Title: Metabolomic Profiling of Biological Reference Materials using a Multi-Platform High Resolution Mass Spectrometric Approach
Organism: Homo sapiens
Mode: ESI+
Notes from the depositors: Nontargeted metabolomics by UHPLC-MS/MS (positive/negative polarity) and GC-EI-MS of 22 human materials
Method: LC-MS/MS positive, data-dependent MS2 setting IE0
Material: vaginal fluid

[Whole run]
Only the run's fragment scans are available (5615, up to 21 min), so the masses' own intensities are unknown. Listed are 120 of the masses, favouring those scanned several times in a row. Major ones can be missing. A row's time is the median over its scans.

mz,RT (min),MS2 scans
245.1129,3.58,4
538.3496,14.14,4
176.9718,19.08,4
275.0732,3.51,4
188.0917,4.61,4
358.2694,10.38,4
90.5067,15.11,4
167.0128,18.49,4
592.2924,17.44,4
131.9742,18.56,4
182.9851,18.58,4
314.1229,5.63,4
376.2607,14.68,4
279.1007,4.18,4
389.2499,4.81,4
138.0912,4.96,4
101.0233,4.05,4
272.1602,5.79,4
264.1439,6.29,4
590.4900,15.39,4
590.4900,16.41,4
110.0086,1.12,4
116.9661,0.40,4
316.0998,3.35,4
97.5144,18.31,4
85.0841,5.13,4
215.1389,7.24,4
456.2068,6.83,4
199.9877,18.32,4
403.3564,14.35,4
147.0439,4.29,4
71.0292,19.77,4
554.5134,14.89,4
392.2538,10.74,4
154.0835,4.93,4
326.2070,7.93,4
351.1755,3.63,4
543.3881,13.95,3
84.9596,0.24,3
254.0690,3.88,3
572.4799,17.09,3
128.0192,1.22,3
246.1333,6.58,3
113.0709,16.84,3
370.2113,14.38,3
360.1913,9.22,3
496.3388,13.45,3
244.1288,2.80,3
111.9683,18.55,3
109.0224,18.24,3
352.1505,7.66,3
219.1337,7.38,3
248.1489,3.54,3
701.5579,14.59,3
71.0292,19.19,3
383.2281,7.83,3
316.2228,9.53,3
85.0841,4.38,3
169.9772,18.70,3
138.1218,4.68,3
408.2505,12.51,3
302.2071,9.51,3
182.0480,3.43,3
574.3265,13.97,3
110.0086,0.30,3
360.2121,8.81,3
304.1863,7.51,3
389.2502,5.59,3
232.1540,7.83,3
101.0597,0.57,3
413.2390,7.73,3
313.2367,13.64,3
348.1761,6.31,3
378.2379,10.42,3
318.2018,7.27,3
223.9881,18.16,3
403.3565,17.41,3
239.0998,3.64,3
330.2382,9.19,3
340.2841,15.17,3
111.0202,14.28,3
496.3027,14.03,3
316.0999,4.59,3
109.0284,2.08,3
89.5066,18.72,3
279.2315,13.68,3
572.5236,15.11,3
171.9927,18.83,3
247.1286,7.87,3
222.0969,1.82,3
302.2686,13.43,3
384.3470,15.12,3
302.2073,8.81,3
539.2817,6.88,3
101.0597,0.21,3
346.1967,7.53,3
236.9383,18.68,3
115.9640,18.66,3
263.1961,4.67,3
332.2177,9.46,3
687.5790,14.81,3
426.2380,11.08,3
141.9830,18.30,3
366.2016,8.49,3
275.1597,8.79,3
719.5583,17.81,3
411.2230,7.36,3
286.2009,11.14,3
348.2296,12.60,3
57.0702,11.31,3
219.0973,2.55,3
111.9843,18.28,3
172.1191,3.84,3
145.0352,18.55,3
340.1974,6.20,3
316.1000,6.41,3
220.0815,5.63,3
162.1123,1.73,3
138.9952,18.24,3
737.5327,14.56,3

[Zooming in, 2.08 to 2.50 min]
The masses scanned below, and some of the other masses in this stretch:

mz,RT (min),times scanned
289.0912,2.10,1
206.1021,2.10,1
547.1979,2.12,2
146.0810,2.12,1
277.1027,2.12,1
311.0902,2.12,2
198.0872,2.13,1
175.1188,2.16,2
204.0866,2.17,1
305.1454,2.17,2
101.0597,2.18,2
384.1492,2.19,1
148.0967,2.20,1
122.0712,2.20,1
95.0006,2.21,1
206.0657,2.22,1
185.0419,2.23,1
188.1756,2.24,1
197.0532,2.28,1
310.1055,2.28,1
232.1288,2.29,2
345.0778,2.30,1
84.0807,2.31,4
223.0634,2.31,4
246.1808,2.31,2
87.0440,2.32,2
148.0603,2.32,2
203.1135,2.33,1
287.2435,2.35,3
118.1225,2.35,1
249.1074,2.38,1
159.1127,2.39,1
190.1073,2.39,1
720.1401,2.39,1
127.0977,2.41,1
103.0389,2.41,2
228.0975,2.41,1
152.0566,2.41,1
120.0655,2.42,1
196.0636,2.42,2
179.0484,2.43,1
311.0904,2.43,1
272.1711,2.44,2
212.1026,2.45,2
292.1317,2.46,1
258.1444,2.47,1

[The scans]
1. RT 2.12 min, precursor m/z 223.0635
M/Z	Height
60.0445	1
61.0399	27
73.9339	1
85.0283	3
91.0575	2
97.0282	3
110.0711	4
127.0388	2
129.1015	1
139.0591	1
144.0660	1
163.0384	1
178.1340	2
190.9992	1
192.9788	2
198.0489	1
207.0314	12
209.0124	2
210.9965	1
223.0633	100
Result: Reads as siloxane background ion. This scan alone may not settle the call.

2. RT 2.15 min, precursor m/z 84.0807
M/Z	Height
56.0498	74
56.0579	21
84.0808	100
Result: C5H10N+; most likely C5H9N as [M+H]+. No structure assigned. This scan alone may not settle the call.
Possible structures for C5H9N [M+H]+ (probability): Pentanenitrile, CCCCC#N: 37%; 2-methyl-1-pyrroline, CC1=NCCC1: 8%; 1,2,3,6-Tetrahydropyridine, C1=CCNCC1: 6%; none of these: 49%
Peaks: m/z 56.0498 C3H6N+ (loss of C2H4); m/z 84.0808 C5H10N+ (precursor)

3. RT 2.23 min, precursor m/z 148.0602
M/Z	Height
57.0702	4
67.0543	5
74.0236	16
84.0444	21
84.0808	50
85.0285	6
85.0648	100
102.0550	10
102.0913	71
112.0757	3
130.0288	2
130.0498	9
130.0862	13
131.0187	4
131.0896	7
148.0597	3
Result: C5H10NO4+; most likely C5H9NO4 as [M+H]+. No structure assigned.

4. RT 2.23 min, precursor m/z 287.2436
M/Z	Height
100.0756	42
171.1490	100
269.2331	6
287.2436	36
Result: [M+H]+ of C14H30N4O2, probably N1,N12-Diacetylspermine, CC(=O)NCCCNCCCCNCCCNC(C)=O.
Possible structures for C14H30N4O2 [M+H]+ (probability): N1,N12-Diacetylspermine, CC(=O)NCCCNCCCCNCCCNC(C)=O: 72%; none of these: 28%
Peaks: m/z 100.0756 C5H10NO+ from *CCCNC(C)=O; m/z 171.1490 C9H19N2O+ from *CCCCNCCCNC(C)=O; m/z 269.2331 C14H29N4O+ (loss of H2O); m/z 287.2436 C14H31N4O2+ (precursor)

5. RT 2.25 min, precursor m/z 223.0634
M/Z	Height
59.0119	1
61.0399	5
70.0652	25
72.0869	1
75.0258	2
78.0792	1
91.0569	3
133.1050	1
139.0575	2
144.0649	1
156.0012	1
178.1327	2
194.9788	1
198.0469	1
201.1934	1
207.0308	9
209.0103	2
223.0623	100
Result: Reads as siloxane background ion. This scan alone may not settle the call.

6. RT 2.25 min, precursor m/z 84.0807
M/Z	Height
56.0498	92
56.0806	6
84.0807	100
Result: C5H10N+; most likely C5H9N as [M+H]+. No structure assigned. This scan alone may not settle the call.
Possible structures for C5H9N [M+H]+ (probability): Pentanenitrile, CCCCC#N: 33%; 2-Methylbutyronitrile, CCC(C)C#N: 14%; 1-methyl-1-azaspiro[2.2]pentane, CN1CC12CC2: 5%; none of these: 48%
Peaks: m/z 56.0498 C3H6N+ (loss of C2H4); m/z 84.0807 C5H10N+ (precursor)

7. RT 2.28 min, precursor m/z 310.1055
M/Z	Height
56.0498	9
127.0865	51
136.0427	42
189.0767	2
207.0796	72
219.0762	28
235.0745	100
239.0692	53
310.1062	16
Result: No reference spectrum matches. No confident formula. Neutral losses: C2H5NO2 to 235.0745. Low-mass fragments fit 127.0865 C6H11N2O+, 56.0498 C3H6N+.

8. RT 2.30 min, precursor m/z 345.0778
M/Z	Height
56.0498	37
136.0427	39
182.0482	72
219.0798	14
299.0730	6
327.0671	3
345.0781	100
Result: C10H21N2O7S2+; most likely C10H20N2O7S2 as [M+H]+. No structure assigned.
Possible structures for C10H20N2O7S2 [M+H]+ (probability): CS(=O)(=O)CCC(N)C(=O)NC(CCS(C)(=O)=O)C(=O)O: 43%; CC(CS(C)(=O)=O)NC(=O)NC(CCS(C)(=O)=O)C(=O)O: 4%; CCS(=O)(=O)CCNC(=O)NC(CCS(C)(=O)=O)C(=O)O: 4%; none of these: 49%
Peaks: m/z 56.0498 C3H6N+; m/z 136.0427 C4H10NO2S+; m/z 182.0482 C5H12NO4S+; m/z 219.0798 C8H15N2O3S+; m/z 299.0730 C9H19N2O5S2+ (loss of CH2O2); m/z 327.0671 C10H19N2O6S2+ (loss of H2O); m/z 345.0781 C10H21N2O7S2+ (precursor)

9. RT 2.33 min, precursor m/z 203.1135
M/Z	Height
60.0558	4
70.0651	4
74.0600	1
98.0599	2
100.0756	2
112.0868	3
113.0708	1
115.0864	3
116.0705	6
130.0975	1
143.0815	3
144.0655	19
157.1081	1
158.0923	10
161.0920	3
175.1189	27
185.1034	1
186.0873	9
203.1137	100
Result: Level 3: related to the [M+H]+ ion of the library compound, CCC(=O)NC(CCCN=C(N)N)C(=O)O, with -C2H4 (-28.0313 Da). Ion C7H15N4O3+, neutral C7H14N4O3. The link is tentative.
Peaks: m/z 70.0651 C4H8N+; m/z 74.0600 C3H8NO+; m/z 98.0599 C5H8NO+; m/z 100.0756 C5H10NO+; m/z 112.0868 C5H10N3+ (loss of C2H5NO3); m/z 113.0708 C5H9N2O+ (loss of C2H6N2O2); m/z 115.0864 C5H11N2O+ (loss of C2H4N2O2); m/z 116.0705 C5H10NO2+ (loss of C2H5N3O); m/z 130.0975 C5H12N3O+ (loss of C2H3NO2); m/z 143.0815 C6H11N2O2+ (loss of CH4N2O); m/z 144.0655 C6H10NO3+ (loss of CH5N3); m/z 157.1081 C6H13N4O+ (loss of CH2O2); m/z 158.0923 C6H12N3O2+ (loss of CH3NO); m/z 161.0920 C6H13N2O3+ (loss of CH2N2); m/z 175.1189 C6H15N4O2+ (loss of CO); m/z 185.1034 C7H13N4O2+ (loss of H2O); m/z 186.0873 C7H12N3O3+ (loss of NH3); m/z 203.1137 C7H15N4O3+ (precursor)

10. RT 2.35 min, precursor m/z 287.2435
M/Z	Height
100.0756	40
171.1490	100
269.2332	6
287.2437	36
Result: [M+H]+ of C14H30N4O2, probably N1,N12-Diacetylspermine, CC(=O)NCCCNCCCCNCCCNC(C)=O. Likely class: Carboximidic acids and derivatives.
Possible structures for C14H30N4O2 [M+H]+ (probability): N1,N12-Diacetylspermine, CC(=O)NCCCNCCCCNCCCNC(C)=O: 72%; none of these: 28%
Peaks: m/z 100.0756 C5H10NO+ from *CCCNC(C)=O; m/z 171.1490 C9H19N2O+ from *CCCCNCCCNC(C)=O; m/z 269.2332 C14H29N4O+ (loss of H2O); m/z 287.2437 C14H31N4O2+ (precursor)

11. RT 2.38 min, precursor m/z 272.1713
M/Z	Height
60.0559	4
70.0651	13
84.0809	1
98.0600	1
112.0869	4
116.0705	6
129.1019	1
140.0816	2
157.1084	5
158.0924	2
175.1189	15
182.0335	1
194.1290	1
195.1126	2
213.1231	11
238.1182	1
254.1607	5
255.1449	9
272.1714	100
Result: [M+H]+ of C11H21N5O3; a weak lead is Prolylarginine, N=C(N)NCCCC(NC(=O)C1CCCN1)C(=O)O or something close to it.
Peaks: m/z 70.0651 C4H8N+; m/z 98.0600 C5H8NO+; m/z 112.0869 C5H10N3+; m/z 116.0705 C5H10NO2+; m/z 140.0816 C6H10N3O+; m/z 157.1084 C6H13N4O+; m/z 158.0924 C6H12N3O2+; m/z 175.1189 C6H15N4O2+ (loss of C5H7NO); m/z 195.1126 C10H15N2O2+ (loss of CH7N3O); m/z 213.1231 C10H17N2O3+ (loss of CH5N3); m/z 254.1607 C11H20N5O2+ (loss of H2O); m/z 255.1449 C11H19N4O3+ (loss of NH3); m/z 272.1714 C11H22N5O3+ (precursor)

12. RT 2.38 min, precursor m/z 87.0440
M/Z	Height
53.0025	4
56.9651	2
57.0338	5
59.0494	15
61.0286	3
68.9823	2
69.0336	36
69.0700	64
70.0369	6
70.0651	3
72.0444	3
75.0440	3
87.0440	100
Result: C4H7O2+; most likely C4H6O2 as [M+H]+. No structure assigned.

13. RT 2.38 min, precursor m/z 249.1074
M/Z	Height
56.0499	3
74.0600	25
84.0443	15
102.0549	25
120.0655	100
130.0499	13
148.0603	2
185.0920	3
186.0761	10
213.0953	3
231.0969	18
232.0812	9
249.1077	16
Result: [M+H]+ of C9H16N2O6, probably gamma-glutamylthreonine, CC(O)C(NC(=O)CCC(N)C(=O)O)C(=O)O. Likely class: Carboxylic acids and derivatives.
Possible structures for C9H16N2O6 [M+H]+ (probability): gamma-glutamylthreonine, CC(O)C(NC(=O)CCC(N)C(=O)O)C(=O)O: 77%; none of these: 23%
Peaks: m/z 74.0600 C3H8NO+; m/z 84.0443 C4H6NO+; m/z 102.0549 C4H8NO2+ from *CCC(N)C(=O)O; m/z 120.0655 C4H10NO3+ from *NC(C(=O)O)C(C)O; m/z 130.0499 C5H8NO3+ from *C(=O)CCC(N)C(=O)O; m/z 186.0761 C8H12NO4+ (loss of CH5NO2); m/z 231.0969 C9H15N2O5+ (loss of H2O); m/z 232.0812 C9H14NO6+ (loss of NH3); m/z 249.1077 C9H17N2O6+ (precursor)

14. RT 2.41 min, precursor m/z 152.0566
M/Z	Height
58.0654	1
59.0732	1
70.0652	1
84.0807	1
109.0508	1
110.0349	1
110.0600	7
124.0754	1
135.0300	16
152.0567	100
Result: The ion is C5H6N5O+.
Peaks: m/z 109.0508 C4H5N4+ (loss of HNCO); m/z 110.0349 C4H4N3O+ (loss of CH2N2); m/z 135.0300 C5H3N4O+ (loss of NH3); m/z 152.0567 C5H6N5O+ (precursor)

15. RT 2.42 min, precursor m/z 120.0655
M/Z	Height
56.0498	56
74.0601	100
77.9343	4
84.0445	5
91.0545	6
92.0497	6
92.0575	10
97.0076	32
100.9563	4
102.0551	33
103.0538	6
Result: threonine, C4H9NO3, [M+H]+, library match (level 2). SMILES CC(O)C(N)C(=O)O A positional isomer or stereoisomer could give the same spectrum.
Peaks: m/z 56.0498 C3H6N+ (loss of CH2O2 + H2O); m/z 74.0601 C3H8NO+ (loss of CH2O2); m/z 84.0445 C4H6NO+ (loss of 2 H2O); m/z 102.0551 C4H8NO2+ (loss of H2O)

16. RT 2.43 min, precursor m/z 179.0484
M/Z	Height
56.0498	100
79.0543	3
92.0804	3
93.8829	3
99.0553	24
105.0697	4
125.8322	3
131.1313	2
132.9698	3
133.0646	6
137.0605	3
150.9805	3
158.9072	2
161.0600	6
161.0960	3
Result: C5H11N2O3S+; most likely C5H10N2O3S as [M+H]+. No structure assigned.
Peaks: m/z 56.0498 C3H6N+; m/z 99.0553 C4H7N2O+ (loss of CH4O2S)

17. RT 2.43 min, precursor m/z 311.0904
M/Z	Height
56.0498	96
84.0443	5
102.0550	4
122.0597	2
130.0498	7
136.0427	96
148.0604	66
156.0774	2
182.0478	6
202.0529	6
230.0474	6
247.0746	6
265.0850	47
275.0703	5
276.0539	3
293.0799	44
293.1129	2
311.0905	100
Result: C10H19N2O7S+; most likely C10H18N2O7S as [M+H]+. No structure assigned.
Possible structures for C10H18N2O7S [M+H]+ (probability): CS(=O)(=O)CCC(N)C(=O)NC(CCC(=O)O)C(=O)O (in silico): 24%; none of these: 76%
Peaks: m/z 56.0498 C3H6N+; m/z 84.0443 C4H6NO+; m/z 102.0550 C4H8NO2+; m/z 130.0498 C5H8NO3+; m/z 136.0427 C4H10NO2S+; m/z 148.0604 C5H10NO4+; m/z 182.0478 C5H12NO4S+; m/z 202.0529 C8H12NO3S+; m/z 230.0474 C9H12NO4S+; m/z 247.0746 C9H15N2O4S+ (loss of CH2O2 + H2O); m/z 265.0850 C9H17N2O5S+ (loss of CH2O2); m/z 275.0703 C10H15N2O5S+ (loss of 2 H2O); m/z 293.0799 C10H17N2O6S+ (loss of H2O); m/z 311.0905 C10H19N2O7S+ (precursor)

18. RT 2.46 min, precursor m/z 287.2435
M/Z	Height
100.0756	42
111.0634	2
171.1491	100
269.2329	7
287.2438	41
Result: [M+H]+ of C14H30N4O2, probably N1,N12-Diacetylspermine, CC(=O)NCCCNCCCCNCCCNC(C)=O.
Possible structures for C14H30N4O2 [M+H]+ (probability): N1,N12-Diacetylspermine, CC(=O)NCCCNCCCCNCCCNC(C)=O: 72%; none of these: 28%
Peaks: m/z 100.0756 C5H10NO+ from *CCCNC(C)=O; m/z 171.1491 C9H19N2O+ from *CCCCNCCCNC(C)=O; m/z 269.2329 C14H29N4O+ (loss of H2O); m/z 287.2438 C14H31N4O2+ (precursor)

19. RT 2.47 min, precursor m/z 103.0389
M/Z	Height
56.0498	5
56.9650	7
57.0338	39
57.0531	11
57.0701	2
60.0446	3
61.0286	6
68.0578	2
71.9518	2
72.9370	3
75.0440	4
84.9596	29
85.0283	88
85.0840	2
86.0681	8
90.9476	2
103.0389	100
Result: C4H7O3+; most likely C4H6O3 as [M+H]+. No structure assigned.
Possible structures for C4H6O3 [M+H]+ (probability): Acetoacetic acid, CC(=O)CC(=O)O: 9%; O=C1CC(O)CO1: 6%; 3,4-dihydroxybut-3-en-2-one, CC(=O)C(O)=CO: 5%; none of these: 80%
Peaks: m/z 57.0338 C3H5O+ (loss of CH2O2); m/z 61.0286 C2H5O2+ (loss of C2H2O); m/z 75.0440 C3H7O2+ (loss of CO); m/z 85.0283 C4H5O2+ (loss of H2O); m/z 103.0389 C4H7O3+ (precursor)

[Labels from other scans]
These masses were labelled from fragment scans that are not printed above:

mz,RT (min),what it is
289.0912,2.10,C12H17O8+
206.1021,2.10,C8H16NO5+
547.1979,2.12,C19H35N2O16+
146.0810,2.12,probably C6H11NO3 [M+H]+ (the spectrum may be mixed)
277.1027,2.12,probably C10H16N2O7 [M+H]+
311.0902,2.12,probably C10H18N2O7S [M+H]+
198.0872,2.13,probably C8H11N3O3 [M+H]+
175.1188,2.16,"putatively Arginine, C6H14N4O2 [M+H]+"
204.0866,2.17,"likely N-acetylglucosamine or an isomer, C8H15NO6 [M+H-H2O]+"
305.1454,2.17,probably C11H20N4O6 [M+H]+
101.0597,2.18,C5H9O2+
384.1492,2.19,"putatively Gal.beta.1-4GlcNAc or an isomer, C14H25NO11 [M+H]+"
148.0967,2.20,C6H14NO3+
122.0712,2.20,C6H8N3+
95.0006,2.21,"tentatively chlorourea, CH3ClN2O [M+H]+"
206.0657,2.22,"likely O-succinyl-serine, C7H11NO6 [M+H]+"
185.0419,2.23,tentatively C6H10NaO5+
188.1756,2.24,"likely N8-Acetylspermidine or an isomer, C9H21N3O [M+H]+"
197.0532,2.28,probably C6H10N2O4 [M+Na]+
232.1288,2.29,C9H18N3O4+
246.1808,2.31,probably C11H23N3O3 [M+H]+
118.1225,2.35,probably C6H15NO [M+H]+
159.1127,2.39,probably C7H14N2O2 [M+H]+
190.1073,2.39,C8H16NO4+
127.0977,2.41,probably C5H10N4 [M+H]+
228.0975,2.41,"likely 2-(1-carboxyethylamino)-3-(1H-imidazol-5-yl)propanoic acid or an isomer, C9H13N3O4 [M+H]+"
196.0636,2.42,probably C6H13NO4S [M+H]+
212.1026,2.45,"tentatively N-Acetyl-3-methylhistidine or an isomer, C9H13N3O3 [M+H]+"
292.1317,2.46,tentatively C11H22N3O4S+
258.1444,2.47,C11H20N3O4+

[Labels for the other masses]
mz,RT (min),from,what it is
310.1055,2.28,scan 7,unknown
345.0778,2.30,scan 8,probably C10H20N2O7S2 [M+H]+
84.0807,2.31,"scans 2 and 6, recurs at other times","probably C5H9N [M+H]+ (perhaps background, or a peak's tail)"
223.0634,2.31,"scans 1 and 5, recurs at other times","probably a siloxane background ion (perhaps background, or a peak's tail)"
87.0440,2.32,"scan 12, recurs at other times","probably C4H6O2 [M+H]+ (perhaps background, or a peak's tail)"
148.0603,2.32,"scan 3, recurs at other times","probably C5H9NO4 [M+H]+ (perhaps background, or a peak's tail)"
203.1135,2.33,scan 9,probably C7H14N4O3 [M+H]+
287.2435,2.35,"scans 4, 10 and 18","likely N1,N12-Diacetylspermine, C14H30N4O2 [M+H]+"
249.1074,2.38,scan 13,"likely gamma-glutamylthreonine, C9H16N2O6 [M+H]+"
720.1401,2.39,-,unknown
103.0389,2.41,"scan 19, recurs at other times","probably C4H6O3 [M+H]+ (perhaps background, or a peak's tail)"
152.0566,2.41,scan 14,C5H6N5O+
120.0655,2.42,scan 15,"putatively threonine, C4H9NO3 [M+H]+"
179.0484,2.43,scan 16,probably C5H10N2O3S [M+H]+
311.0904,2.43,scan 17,probably C10H18N2O7S [M+H]+
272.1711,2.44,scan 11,"tentatively Prolylarginine or an isomer, C11H21N5O3 [M+H]+"